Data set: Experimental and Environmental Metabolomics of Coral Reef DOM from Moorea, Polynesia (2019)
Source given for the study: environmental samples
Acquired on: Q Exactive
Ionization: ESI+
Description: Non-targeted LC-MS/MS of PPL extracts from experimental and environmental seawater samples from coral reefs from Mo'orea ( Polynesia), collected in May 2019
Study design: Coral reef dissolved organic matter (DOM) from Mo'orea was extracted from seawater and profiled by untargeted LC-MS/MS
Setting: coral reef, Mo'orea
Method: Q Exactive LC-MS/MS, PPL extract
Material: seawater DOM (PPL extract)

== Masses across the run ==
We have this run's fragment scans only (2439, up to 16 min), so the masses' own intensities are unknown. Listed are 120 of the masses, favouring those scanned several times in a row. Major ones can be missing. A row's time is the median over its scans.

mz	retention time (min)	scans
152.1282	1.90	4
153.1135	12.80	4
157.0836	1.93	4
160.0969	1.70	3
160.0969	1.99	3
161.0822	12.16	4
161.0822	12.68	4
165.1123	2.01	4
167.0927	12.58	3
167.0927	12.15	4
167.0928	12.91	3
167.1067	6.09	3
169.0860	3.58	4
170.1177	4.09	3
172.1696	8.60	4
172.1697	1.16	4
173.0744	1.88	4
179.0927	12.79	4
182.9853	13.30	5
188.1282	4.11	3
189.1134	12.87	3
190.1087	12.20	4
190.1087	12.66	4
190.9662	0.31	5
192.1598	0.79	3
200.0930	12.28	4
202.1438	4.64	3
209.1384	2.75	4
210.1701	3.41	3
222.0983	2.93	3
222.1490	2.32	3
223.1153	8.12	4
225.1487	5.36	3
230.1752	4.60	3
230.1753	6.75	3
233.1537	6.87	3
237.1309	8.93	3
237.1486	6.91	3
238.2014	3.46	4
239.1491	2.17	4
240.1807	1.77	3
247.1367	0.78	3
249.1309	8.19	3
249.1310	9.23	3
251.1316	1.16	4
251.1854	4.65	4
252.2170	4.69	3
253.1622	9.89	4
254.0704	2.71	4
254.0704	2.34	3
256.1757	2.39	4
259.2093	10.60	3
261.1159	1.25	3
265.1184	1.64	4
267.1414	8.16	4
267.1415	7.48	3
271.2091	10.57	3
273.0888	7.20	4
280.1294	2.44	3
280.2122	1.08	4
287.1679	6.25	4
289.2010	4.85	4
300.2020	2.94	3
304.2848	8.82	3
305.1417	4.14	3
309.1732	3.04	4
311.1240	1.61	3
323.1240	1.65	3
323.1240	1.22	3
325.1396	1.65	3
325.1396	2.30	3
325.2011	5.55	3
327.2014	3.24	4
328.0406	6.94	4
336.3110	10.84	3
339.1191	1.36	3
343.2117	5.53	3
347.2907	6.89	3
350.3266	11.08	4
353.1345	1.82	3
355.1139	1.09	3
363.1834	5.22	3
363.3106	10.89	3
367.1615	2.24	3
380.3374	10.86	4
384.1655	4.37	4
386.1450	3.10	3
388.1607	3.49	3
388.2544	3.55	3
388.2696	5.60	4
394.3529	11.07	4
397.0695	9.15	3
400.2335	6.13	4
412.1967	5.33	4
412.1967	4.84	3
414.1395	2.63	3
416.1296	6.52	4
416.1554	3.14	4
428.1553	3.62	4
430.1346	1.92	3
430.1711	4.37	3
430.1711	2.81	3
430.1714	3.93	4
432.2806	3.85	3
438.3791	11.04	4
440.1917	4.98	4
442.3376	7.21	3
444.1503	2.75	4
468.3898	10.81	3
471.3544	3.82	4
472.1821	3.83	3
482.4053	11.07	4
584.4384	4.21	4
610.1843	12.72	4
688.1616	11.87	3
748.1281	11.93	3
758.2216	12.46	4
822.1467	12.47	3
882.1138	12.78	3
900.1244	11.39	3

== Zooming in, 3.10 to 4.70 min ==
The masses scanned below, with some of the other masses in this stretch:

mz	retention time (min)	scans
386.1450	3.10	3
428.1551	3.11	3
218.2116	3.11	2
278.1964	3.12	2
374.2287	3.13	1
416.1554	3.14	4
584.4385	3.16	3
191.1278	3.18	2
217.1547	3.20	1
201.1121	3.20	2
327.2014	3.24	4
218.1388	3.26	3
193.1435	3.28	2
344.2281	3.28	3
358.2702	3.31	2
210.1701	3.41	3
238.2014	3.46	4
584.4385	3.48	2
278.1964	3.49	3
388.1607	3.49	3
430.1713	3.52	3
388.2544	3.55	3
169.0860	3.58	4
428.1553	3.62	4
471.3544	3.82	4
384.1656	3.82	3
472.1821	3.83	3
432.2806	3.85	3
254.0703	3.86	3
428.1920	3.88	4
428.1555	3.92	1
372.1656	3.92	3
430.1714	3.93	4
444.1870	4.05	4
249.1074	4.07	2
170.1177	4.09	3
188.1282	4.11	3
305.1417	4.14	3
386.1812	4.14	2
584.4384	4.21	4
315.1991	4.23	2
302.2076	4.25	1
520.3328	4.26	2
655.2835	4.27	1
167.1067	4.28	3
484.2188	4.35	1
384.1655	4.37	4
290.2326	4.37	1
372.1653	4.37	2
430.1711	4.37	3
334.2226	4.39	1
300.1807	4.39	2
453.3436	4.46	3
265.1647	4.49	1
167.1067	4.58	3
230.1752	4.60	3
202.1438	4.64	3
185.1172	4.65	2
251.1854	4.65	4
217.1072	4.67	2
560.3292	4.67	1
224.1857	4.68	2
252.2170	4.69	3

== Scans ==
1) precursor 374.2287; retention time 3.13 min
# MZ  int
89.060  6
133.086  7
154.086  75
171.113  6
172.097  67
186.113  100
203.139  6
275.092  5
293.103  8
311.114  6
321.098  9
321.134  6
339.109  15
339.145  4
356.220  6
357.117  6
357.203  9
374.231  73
Ion formula C17H32N3O6+; adduct and structure open. Estimated probability 1.00.
Peak assignments:
374.231: C17H32N3O6+ (precursor)
357.203: C17H29N2O6+ (NH3 lost)
203.139: C9H19N2O3+
186.113: C9H16NO3+
172.097: C8H14NO3+
171.113: C8H15N2O2+
154.086: C8H12NO2+
133.086: C6H13O3+
89.060: C4H9O2+

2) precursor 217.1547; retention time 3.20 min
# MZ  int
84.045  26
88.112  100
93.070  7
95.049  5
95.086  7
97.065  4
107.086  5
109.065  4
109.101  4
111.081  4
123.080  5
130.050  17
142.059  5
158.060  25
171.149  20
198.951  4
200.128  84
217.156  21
Ion C10H21N2O3+, likely [M+H]+ of C10H20N2O3; structure open. Estimated probability 0.94. Class: Carboxylic acids and derivatives.
Possible structures for C10H20N2O3 [M+H]+ (probability):
0.17 2-amino-5-oxo-5-(pentylamino)pentanoic acid, CCCCCNC(=O)CCC(N)C(=O)O
0.08 CC(C)CCNC(=O)CCC(N)C(=O)O (in silico)
0.05 2-amino-5-(2-methylbutylamino)-5-oxopentanoic acid, CCC(C)CNC(=O)CCC(N)C(=O)O (in silico)
0.70 none of these
Peak assignments:
217.156: C10H21N2O3+ (precursor)
200.128: C10H18NO3+ (NH3 lost)
171.149: C9H19N2O+ (CH2O2 lost)
130.050: C5H8NO3+ (C5H13N lost)
123.080: C8H11O+
109.101: C8H13+
109.065: C7H9O+
107.086: C8H11+
97.065: C6H9O+
95.086: C7H11+
95.049: C6H7O+
93.070: C7H9+
88.112: C5H14N+
84.045: C4H6NO+

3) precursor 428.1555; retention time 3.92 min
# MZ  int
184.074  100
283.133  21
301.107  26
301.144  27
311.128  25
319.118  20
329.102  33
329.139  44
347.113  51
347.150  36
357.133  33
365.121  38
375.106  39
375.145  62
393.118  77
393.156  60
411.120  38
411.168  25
Losses from the precursor: H2O + NH3 to 393.118.

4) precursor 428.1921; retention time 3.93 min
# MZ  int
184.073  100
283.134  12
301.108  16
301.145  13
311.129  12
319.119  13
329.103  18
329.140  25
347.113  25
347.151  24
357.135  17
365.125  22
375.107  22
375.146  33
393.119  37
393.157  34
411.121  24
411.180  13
Unknown.

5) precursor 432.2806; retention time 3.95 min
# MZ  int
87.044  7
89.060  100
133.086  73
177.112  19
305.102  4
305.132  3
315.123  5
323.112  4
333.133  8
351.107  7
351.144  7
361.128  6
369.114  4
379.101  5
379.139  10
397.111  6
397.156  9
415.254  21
Ion formula probably C18H42NO10+. This scan alone may not settle the call. Estimated probability 0.82.
Peak assignments:
415.254: C18H39O10+ (NH3 lost)
177.112: C8H17O4+
133.086: C6H13O3+
89.060: C4H9O2+
87.044: C4H7O2+

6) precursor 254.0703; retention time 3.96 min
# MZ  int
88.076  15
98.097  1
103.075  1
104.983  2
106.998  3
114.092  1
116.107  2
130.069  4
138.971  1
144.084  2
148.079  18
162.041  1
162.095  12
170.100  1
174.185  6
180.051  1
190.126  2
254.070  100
Ranked ion formulas (unconfirmed): C8H16NO6S+, score 0.42. Low-mass fragments fit 162.041 C6H4N5O+, 116.107 C6H14NO+, 114.092 C6H12NO+, 103.075 C5H11O2+, 88.076 C4H10NO+.

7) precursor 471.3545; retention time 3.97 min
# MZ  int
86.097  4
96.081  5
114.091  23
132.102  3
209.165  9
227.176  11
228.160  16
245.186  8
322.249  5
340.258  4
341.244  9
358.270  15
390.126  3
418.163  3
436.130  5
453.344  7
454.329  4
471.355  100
Tentatively NCCCCCC(=O)NCCCCCC(=O)NCCCCCC(=O)NCCCCCC(=O)O (C24H46N4O5, [M+H]+). Estimated probability 0.57. Class: Fatty Acyls.
Possible structures for C24H46N4O5 [M+H]+ (probability):
0.57 NCCCCCC(=O)NCCCCCC(=O)NCCCCCC(=O)NCCCCCC(=O)O
0.43 none of these
Peak assignments:
471.355: C24H47N4O5+ (precursor)
454.329: C24H44N3O5+ (NH3 lost)
453.344: C24H45N4O4+ (H2O lost)
358.270: C18H36N3O4+
341.244: C18H33N2O4+
322.249: C18H32N3O2+
245.186: C12H25N2O3+
228.160: C12H22NO3+
227.176: C12H23N2O2+
209.165: C12H21N2O+
132.102: C6H14NO2+
114.091: C6H12NO+
96.081: C6H10N+
86.097: C5H12N+

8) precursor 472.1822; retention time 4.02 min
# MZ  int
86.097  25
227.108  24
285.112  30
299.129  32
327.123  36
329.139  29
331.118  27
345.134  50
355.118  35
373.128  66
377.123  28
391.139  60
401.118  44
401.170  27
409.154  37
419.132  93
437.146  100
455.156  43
Ion formula probably C21H30NO11+. Estimated probability 0.55.
Peak assignments:
455.156: C21H27O11+ (NH3 lost)
391.139: C20H23O8+
377.123: C19H21O8+
373.128: C20H21O7+
355.118: C20H19O6+
345.134: C19H21O6+
331.118: C18H19O6+
329.139: C19H21O5+
327.123: C19H19O5+
299.129: C18H19O4+
86.097: C5H12N+

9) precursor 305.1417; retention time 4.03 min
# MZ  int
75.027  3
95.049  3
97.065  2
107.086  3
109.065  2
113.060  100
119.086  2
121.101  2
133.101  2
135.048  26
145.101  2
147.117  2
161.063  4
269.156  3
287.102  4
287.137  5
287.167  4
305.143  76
Ion formula probably C14H25O5S+. Estimated probability 0.76.
Peak assignments:
305.143: C14H25O5S+ (precursor)
161.063: C7H13O2S+
135.048: C5H11O2S+
113.060: C6H9O2+

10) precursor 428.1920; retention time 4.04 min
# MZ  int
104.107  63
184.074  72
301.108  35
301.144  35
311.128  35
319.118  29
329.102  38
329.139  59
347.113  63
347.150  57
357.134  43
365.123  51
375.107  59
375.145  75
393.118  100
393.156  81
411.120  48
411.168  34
Losses from the precursor: H2O + NH3 to 393.156. Low-mass fragments fit 104.107 C5H14NO+.

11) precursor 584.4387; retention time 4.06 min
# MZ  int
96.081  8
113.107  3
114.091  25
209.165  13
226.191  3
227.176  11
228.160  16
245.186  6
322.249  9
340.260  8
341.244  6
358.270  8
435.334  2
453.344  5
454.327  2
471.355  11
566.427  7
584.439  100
[M+H]+ of C30H57N5O6, probably NCCCCCC(=O)NCCCCCC(=O)NCCCCCC(=O)NCCCCCC(=O)NCCCCCC(=O)O. Estimated probability 0.80. Class: Fatty Acyls.
Possible structures for C30H57N5O6 [M+H]+ (probability):
0.80 NCCCCCC(=O)NCCCCCC(=O)NCCCCCC(=O)NCCCCCC(=O)NCCCCCC(=O)O
0.20 none of these
Peak assignments:
584.439: C30H58N5O6+ (precursor)
566.427: C30H56N5O5+ (H2O lost)
471.355: C24H47N4O5+ (piece *NCCCCCC(=O)NCCCCCC(=O)NCCCCCC(=O)NCCCCCC(=O)O)
454.327: C24H44N3O5+ (piece *CCCCCC(=O)NCCCCCC(=O)NCCCCCC(=O)NCCCCCC(=O)O)
453.344: C24H45N4O4+ (piece *C(=O)CCCCCNC(=O)CCCCCNC(=O)CCCCCNC(=O)CCCCCN)
358.270: C18H36N3O4+ (piece *NCCCCCC(=O)NCCCCCC(=O)NCCCCCC(=O)O)
341.244: C18H33N2O4+ (piece *CCCCCC(=O)NCCCCCC(=O)NCCCCCC(=O)O)
340.260: C18H34N3O3+ (piece *C(=O)CCCCCNC(=O)CCCCCNC(=O)CCCCCN)
322.249: C18H32N3O2+
245.186: C12H25N2O3+ (piece *NCCCCCC(=O)NCCCCCC(=O)O)
228.160: C12H22NO3+ (piece *CCCCCC(=O)NCCCCCC(=O)O)
227.176: C12H23N2O2+ (piece *C(=O)CCCCCNC(=O)CCCCCN)
226.191: C12H24N3O+
209.165: C12H21N2O+
114.091: C6H12NO+ (piece *C(=O)CCCCCN)
113.107: C6H13N2+
96.081: C6H10N+

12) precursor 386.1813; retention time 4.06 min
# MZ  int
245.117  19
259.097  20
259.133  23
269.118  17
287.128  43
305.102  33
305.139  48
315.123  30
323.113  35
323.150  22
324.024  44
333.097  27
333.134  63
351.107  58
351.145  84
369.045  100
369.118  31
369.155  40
Ion C18H28NO8+, likely [M+NH4]+ of C18H24O8; structure open. Estimated probability 0.94.
Peak assignments:
369.155: C18H25O8+ (NH3 lost)
351.145: C18H23O7+ (H2O + NH3 lost)
333.134: C18H21O6+ (2 H2O + NH3 lost)
323.150: C17H23O6+ (CH5NO2 lost)
323.113: C16H19O7+
315.123: C18H19O5+
305.139: C17H21O5+
305.102: C16H17O6+
287.128: C17H19O4+
269.118: C17H17O3+
259.133: C16H19O3+
259.097: C15H15O4+
245.117: C15H17O3+

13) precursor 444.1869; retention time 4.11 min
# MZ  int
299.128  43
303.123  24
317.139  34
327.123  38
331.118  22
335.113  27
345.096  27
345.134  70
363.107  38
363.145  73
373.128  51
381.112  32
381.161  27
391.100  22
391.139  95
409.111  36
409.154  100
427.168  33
Ion C20H30NO10+, likely [M+NH4]+ of C20H26O10; structure open. Estimated probability 0.98.
Peak assignments:
391.139: C20H23O8+ (2 H2O + NH3 lost)
373.128: C20H21O7+
363.145: C19H23O7+
363.107: C18H19O8+
345.134: C19H21O6+
345.096: C18H17O7+
335.113: C17H19O7+
331.118: C18H19O6+
327.123: C19H19O5+
317.139: C18H21O5+
303.123: C17H19O5+
299.128: C18H19O4+

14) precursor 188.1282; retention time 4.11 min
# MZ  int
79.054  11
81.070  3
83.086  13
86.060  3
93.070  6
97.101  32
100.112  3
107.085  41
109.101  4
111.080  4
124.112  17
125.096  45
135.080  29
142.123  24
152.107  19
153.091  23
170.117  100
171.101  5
Tentatively 9-amino-9-oxononanoic acid, NC(=O)CCCCCCCC(=O)O (C9H17NO3, [M+H]+). Estimated probability 0.53. Class: Fatty Acyls.
Possible structures for C9H17NO3 [M+H]+ (probability):
0.53 9-amino-9-oxononanoic acid, NC(=O)CCCCCCCC(=O)O
0.07 8-amino-7-oxononanoic acid, CC(N)C(=O)CCCCCC(=O)O
0.05 8-amino-2-methyl-8-oxooctanoic acid, CC(CCCCCC(N)=O)C(=O)O
0.35 none of these
Peak assignments:
171.101: C9H15O3+ (NH3 lost)
170.117: C9H16NO2+ (H2O lost)
153.091: C9H13O2+ (H2O + NH3 lost)
152.107: C9H14NO+ (2 H2O lost)
142.123: C8H16NO+ (CH2O2 lost)
135.080: C9H11O+ (2 H2O + NH3 lost)
125.096: C8H13O+ (CH5NO2 lost)
124.112: C8H14N+ (CH2O2 + H2O lost)
107.085: C8H11+
97.101: C7H13+ (C2H5NO3 lost)
93.070: C7H9+
83.086: C6H11+
79.054: C6H7+

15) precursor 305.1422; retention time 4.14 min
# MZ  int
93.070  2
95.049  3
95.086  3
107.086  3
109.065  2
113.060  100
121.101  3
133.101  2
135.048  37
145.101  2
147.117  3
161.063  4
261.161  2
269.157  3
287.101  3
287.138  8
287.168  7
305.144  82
Ion formula probably C14H25O5S+. Estimated probability 0.76.
Peak assignments:
305.144: C14H25O5S+ (precursor)
135.048: C5H11O2S+
113.060: C6H9O2+

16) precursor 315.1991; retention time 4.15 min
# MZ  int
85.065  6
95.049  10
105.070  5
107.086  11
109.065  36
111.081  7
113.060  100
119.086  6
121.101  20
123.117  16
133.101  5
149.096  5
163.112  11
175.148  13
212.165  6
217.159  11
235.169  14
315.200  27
Ranked ion formulas (unconfirmed): C17H31O3S+, score 0.44. Low-mass fragments fit 123.117 C9H15+, 121.101 C9H13+, 113.060 C6H9O2+, 111.081 C7H11O+, 109.065 C7H9O+, 107.086 C8H11+, 105.070 C8H9+, 95.049 C6H7O+, 85.065 C5H9O+.

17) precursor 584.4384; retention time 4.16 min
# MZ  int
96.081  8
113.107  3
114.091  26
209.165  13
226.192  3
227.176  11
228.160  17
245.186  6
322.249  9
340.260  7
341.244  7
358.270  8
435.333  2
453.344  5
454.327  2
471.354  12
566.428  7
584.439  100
[M+H]+ of C30H57N5O6, probably NCCCCCC(=O)NCCCCCC(=O)NCCCCCC(=O)NCCCCCC(=O)NCCCCCC(=O)O. Estimated probability 0.80. Class: Fatty Acyls.
Possible structures for C30H57N5O6 [M+H]+ (probability):
0.80 NCCCCCC(=O)NCCCCCC(=O)NCCCCCC(=O)NCCCCCC(=O)NCCCCCC(=O)O
0.20 none of these
Peak assignments:
584.439: C30H58N5O6+ (precursor)
566.428: C30H56N5O5+ (H2O lost)
471.354: C24H47N4O5+ (piece *NCCCCCC(=O)NCCCCCC(=O)NCCCCCC(=O)NCCCCCC(=O)O)
454.327: C24H44N3O5+ (piece *CCCCCC(=O)NCCCCCC(=O)NCCCCCC(=O)NCCCCCC(=O)O)
453.344: C24H45N4O4+ (piece *C(=O)CCCCCNC(=O)CCCCCNC(=O)CCCCCNC(=O)CCCCCN)
435.333: C24H43N4O3+
358.270: C18H36N3O4+ (piece *NCCCCCC(=O)NCCCCCC(=O)NCCCCCC(=O)O)
341.244: C18H33N2O4+ (piece *CCCCCC(=O)NCCCCCC(=O)NCCCCCC(=O)O)
340.260: C18H34N3O3+ (piece *C(=O)CCCCCNC(=O)CCCCCNC(=O)CCCCCN)
322.249: C18H32N3O2+
245.186: C12H25N2O3+ (piece *NCCCCCC(=O)NCCCCCC(=O)O)
228.160: C12H22NO3+ (piece *CCCCCC(=O)NCCCCCC(=O)O)
227.176: C12H23N2O2+ (piece *C(=O)CCCCCNC(=O)CCCCCN)
226.192: C12H24N3O+
209.165: C12H21N2O+
114.091: C6H12NO+ (piece *C(=O)CCCCCN)
113.107: C6H13N2+
96.081: C6H10N+

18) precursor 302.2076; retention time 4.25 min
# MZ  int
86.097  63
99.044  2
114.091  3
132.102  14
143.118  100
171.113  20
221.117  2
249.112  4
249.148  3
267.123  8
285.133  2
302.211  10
Ion C14H28N3O4+, likely [M+H]+ of C14H27N3O4; structure open. Estimated probability 0.96.
Possible structures for C14H27N3O4 [M+H]+ (probability):
0.17 Gly-Ile-Ile, CCC(C)C(NC(=O)C(NC(=O)CN)C(C)CC)C(=O)O
0.05 Gly-Leu-Ile, CCC(C)C(NC(=O)C(CC(C)C)NC(=O)CN)C(=O)O
0.04 Gly-Ile-Leu, CCC(C)C(NC(=O)CN)C(=O)NC(CC(C)C)C(=O)O
0.74 none of these
Peak assignments:
302.211: C14H28N3O4+ (precursor)
171.113: C8H15N2O2+
143.118: C7H15N2O+
132.102: C6H14NO2+
86.097: C5H12N+

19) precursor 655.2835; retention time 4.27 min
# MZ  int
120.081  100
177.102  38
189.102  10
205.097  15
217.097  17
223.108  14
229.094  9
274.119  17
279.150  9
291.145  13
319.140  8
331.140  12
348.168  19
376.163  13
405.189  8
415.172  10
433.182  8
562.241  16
Ion C30H39N8O9+, likely [M+H]+ of C30H38N8O9; structure open. Estimated probability 0.98. Class: Polypeptides.
Peak assignments:
562.241: C28H32N7O6+ (C2H7NO3 lost)
433.182: C19H25N6O6+
405.189: C18H25N6O5+
376.163: C17H22N5O5+
348.168: C16H22N5O4+
319.140: C15H19N4O4+
279.150: C18H19N2O+
274.119: C14H16N3O3+
229.094: C8H13N4O4+
223.108: C11H15N2O3+
217.097: C12H13N2O2+
205.097: C11H13N2O2+
189.102: C11H13N2O+
177.102: C10H13N2O+
120.081: C8H10N+

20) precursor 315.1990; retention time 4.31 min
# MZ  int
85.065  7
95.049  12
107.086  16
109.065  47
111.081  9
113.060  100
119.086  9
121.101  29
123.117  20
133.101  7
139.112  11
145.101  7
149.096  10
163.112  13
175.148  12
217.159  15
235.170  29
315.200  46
Ranked ion formulas (unconfirmed): C17H31O3S+, score 0.56. Assuming C17H31O3S+: assigned ions: 235.170 C15H23O2+, 217.159 C15H21O+, 175.148 C13H19+, 163.112 C11H15O+, 149.096 C10H13O+, 145.101 C11H13+, 139.112 C9H15O+, 133.101 C10H13+, 123.117 C9H15+, 121.101 C9H13+, 119.086 C9H11+, 113.060 C6H9O2+, 111.081 C7H11O+, 109.065 C7H9O+, 107.086 C8H11+, 95.049 C6H7O+, 85.065 C5H9O+.

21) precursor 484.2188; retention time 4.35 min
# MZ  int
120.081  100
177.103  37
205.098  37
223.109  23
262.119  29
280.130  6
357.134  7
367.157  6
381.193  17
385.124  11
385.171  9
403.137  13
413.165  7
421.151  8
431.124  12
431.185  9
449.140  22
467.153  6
Ion C24H30N5O6+, likely [M+H]+ of C24H29N5O6; structure open. Estimated probability 0.99. Class: Polypeptides.
Peak assignments:
421.151: C22H21N4O5+
381.193: C21H25N4O3+
367.157: C23H19N4O+
280.130: C13H18N3O4+
262.119: C13H16N3O3+
223.109: C11H15N2O3+
205.098: C11H13N2O2+
177.103: C10H13N2O+
120.081: C8H10N+

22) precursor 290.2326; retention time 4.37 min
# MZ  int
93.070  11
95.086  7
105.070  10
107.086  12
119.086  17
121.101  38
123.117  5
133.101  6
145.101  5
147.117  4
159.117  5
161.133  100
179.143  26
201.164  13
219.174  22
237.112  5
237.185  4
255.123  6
Ion C15H32NO4+, likely [M+NH4]+ of C15H28O4; structure open. Estimated probability 0.91.
Peak assignments:
237.185: C15H25O2+ (2 H2O + NH3 lost)
219.174: C15H23O+
201.164: C15H21+
179.143: C12H19O+
161.133: C12H17+
159.117: C12H15+
147.117: C11H15+
145.101: C11H13+
133.101: C10H13+
123.117: C9H15+
121.101: C9H13+
119.086: C9H11+
107.086: C8H11+
105.070: C8H9+
95.086: C7H11+
93.070: C7H9+

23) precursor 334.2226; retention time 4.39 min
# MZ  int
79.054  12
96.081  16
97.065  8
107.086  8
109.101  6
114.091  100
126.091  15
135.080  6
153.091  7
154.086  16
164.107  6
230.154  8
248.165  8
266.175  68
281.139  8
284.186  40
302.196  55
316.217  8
Ion C16H32NO6+, likely [M+H]+ of C16H31NO6; structure open. Estimated probability 0.89.
Peak assignments:
302.196: C15H28NO5+ (CH4O lost)
284.186: C15H26NO4+
266.175: C15H24NO3+
248.165: C15H22NO2+
230.154: C15H20NO+
164.107: C10H14NO+
154.086: C8H12NO2+
153.091: C9H13O2+
135.080: C9H11O+
126.091: C7H12NO+
114.091: C6H12NO+
109.101: C8H13+
107.086: C8H11+
97.065: C6H9O+
96.081: C6H10N+
79.054: C6H7+

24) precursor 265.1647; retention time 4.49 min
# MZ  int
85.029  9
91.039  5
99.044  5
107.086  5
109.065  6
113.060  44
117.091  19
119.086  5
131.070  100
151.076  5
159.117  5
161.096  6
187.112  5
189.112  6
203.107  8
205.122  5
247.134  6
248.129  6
Ion C12H25O6+, likely [M+H]+ of C12H24O6; structure open. Estimated probability 0.98.
Peak assignments:
189.112: C9H17O4+ (C3H8O2 lost)
161.096: C11H13O+
151.076: C9H11O2+
131.070: C6H11O3+
119.086: C9H11+
117.091: C6H13O2+
113.060: C6H9O2+
109.065: C7H9O+
107.086: C8H11+
99.044: C5H7O2+
91.039: C3H7O3+
85.029: C4H5O2+

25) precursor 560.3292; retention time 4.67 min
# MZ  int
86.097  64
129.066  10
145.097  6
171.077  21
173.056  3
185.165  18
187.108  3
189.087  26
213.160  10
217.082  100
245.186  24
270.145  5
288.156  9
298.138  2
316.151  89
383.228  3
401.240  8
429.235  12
Ion C25H46N5O9+, likely [M+H]+ of C25H45N5O9; structure open. Estimated probability 1.00.
Peak assignments:
429.235: C19H33N4O7+
401.240: C18H33N4O6+
316.151: C13H22N3O6+
288.156: C12H22N3O5+
270.145: C12H20N3O4+
245.186: C12H25N2O3+
217.082: C8H13N2O5+
213.160: C11H21N2O2+
189.087: C7H13N2O4+
185.165: C10H21N2O+
171.077: C7H11N2O3+
145.097: C6H13N2O2+
129.066: C5H9N2O2+
86.097: C5H12N+

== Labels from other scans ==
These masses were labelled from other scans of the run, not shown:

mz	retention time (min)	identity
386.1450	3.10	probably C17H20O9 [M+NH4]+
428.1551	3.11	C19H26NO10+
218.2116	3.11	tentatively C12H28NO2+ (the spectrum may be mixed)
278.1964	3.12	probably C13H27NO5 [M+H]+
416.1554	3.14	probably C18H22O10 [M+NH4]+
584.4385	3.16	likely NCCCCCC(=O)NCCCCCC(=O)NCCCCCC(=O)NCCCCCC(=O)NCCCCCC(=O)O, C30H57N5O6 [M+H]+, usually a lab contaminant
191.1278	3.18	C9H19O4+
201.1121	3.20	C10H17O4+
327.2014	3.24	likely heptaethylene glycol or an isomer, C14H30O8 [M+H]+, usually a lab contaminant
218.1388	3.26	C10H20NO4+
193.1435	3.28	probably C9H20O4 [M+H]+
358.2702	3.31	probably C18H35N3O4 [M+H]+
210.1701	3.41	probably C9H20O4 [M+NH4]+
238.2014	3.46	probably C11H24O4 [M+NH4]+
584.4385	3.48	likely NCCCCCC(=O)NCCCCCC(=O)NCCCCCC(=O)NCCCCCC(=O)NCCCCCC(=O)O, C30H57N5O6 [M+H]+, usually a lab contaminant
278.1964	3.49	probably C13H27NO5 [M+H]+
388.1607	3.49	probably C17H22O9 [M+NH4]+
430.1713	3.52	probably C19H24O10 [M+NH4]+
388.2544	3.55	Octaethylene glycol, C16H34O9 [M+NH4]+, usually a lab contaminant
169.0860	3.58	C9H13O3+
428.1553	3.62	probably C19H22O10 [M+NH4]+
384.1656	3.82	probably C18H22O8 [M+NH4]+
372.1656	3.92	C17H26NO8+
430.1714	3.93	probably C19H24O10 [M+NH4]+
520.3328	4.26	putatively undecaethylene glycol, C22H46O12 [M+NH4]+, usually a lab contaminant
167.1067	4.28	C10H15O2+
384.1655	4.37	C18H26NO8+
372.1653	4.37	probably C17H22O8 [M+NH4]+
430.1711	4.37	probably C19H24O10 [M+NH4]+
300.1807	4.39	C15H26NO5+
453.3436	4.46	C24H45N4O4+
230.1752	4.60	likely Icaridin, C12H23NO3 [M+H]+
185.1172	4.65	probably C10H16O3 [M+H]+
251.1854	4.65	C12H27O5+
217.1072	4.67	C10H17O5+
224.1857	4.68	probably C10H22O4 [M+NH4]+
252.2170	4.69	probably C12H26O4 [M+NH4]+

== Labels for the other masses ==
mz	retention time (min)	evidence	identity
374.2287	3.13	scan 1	C17H32N3O6+
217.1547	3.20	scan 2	probably C10H20N2O3 [M+H]+
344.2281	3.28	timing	probably [M+NH4]+ of the molecule that gives 327.2014 (likely heptaethylene glycol or an isomer), usually a lab contaminant
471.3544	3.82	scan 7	tentatively NCCCCCC(=O)NCCCCCC(=O)NCCCCCC(=O)NCCCCCC(=O)O, C24H46N4O5 [M+H]+, usually a lab contaminant
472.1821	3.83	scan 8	tentatively C21H30NO11+
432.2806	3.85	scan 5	tentatively C18H42NO10+, in a PEG-type series, so probably a contaminant
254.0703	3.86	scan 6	no label
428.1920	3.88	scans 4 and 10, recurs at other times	no label (perhaps background, or a peak's tail)
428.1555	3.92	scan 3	no label
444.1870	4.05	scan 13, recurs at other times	probably C20H26O10 [M+NH4]+ (perhaps background, or a peak's tail)
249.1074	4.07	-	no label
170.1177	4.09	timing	probably [M+H-H2O]+ of the molecule that gives 188.1282 (tentatively 9-amino-9-oxononanoic acid)
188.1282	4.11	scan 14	tentatively 9-amino-9-oxononanoic acid, C9H17NO3 [M+H]+
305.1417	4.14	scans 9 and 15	tentatively C14H25O5S+
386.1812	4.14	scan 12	probably C18H24O8 [M+NH4]+
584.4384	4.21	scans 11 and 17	likely NCCCCCC(=O)NCCCCCC(=O)NCCCCCC(=O)NCCCCCC(=O)NCCCCCC(=O)O, C30H57N5O6 [M+H]+, usually a lab contaminant
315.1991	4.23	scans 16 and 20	no label
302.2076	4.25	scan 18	probably C14H27N3O4 [M+H]+
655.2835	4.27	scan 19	probably C30H38N8O9 [M+H]+
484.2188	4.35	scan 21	probably C24H29N5O6 [M+H]+
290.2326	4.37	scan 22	probably C15H28O4 [M+NH4]+
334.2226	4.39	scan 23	probably C16H31NO6 [M+H]+
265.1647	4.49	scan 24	probably C12H24O6 [M+H]+
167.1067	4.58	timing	probably [M+H-H2O]+ of the molecule that gives 185.1172 (C10H16O3)
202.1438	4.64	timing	probably [M+NH4]+ of the molecule that gives 185.1172 (C10H16O3)
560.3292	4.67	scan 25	probably C25H45N5O9 [M+H]+

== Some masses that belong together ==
- At 3.24 min, 2 masses probably come from one molecule, likely heptaethylene glycol or an isomer (C14H30O8), usually a lab contaminant: 327.2014 [M+H]+ and 344.2281 [M+NH4]+.
- At 4.11 min, 2 masses probably come from one molecule, tentatively 9-amino-9-oxononanoic acid (C9H17NO3): 188.1282 [M+H]+ and 170.1177 [M+H-H2O]+.
- At 4.65 min, 3 masses probably come from one molecule, C10H16O3: 185.1172 [M+H]+, 202.1438 [M+NH4]+ and 167.1067 [M+H-H2O]+.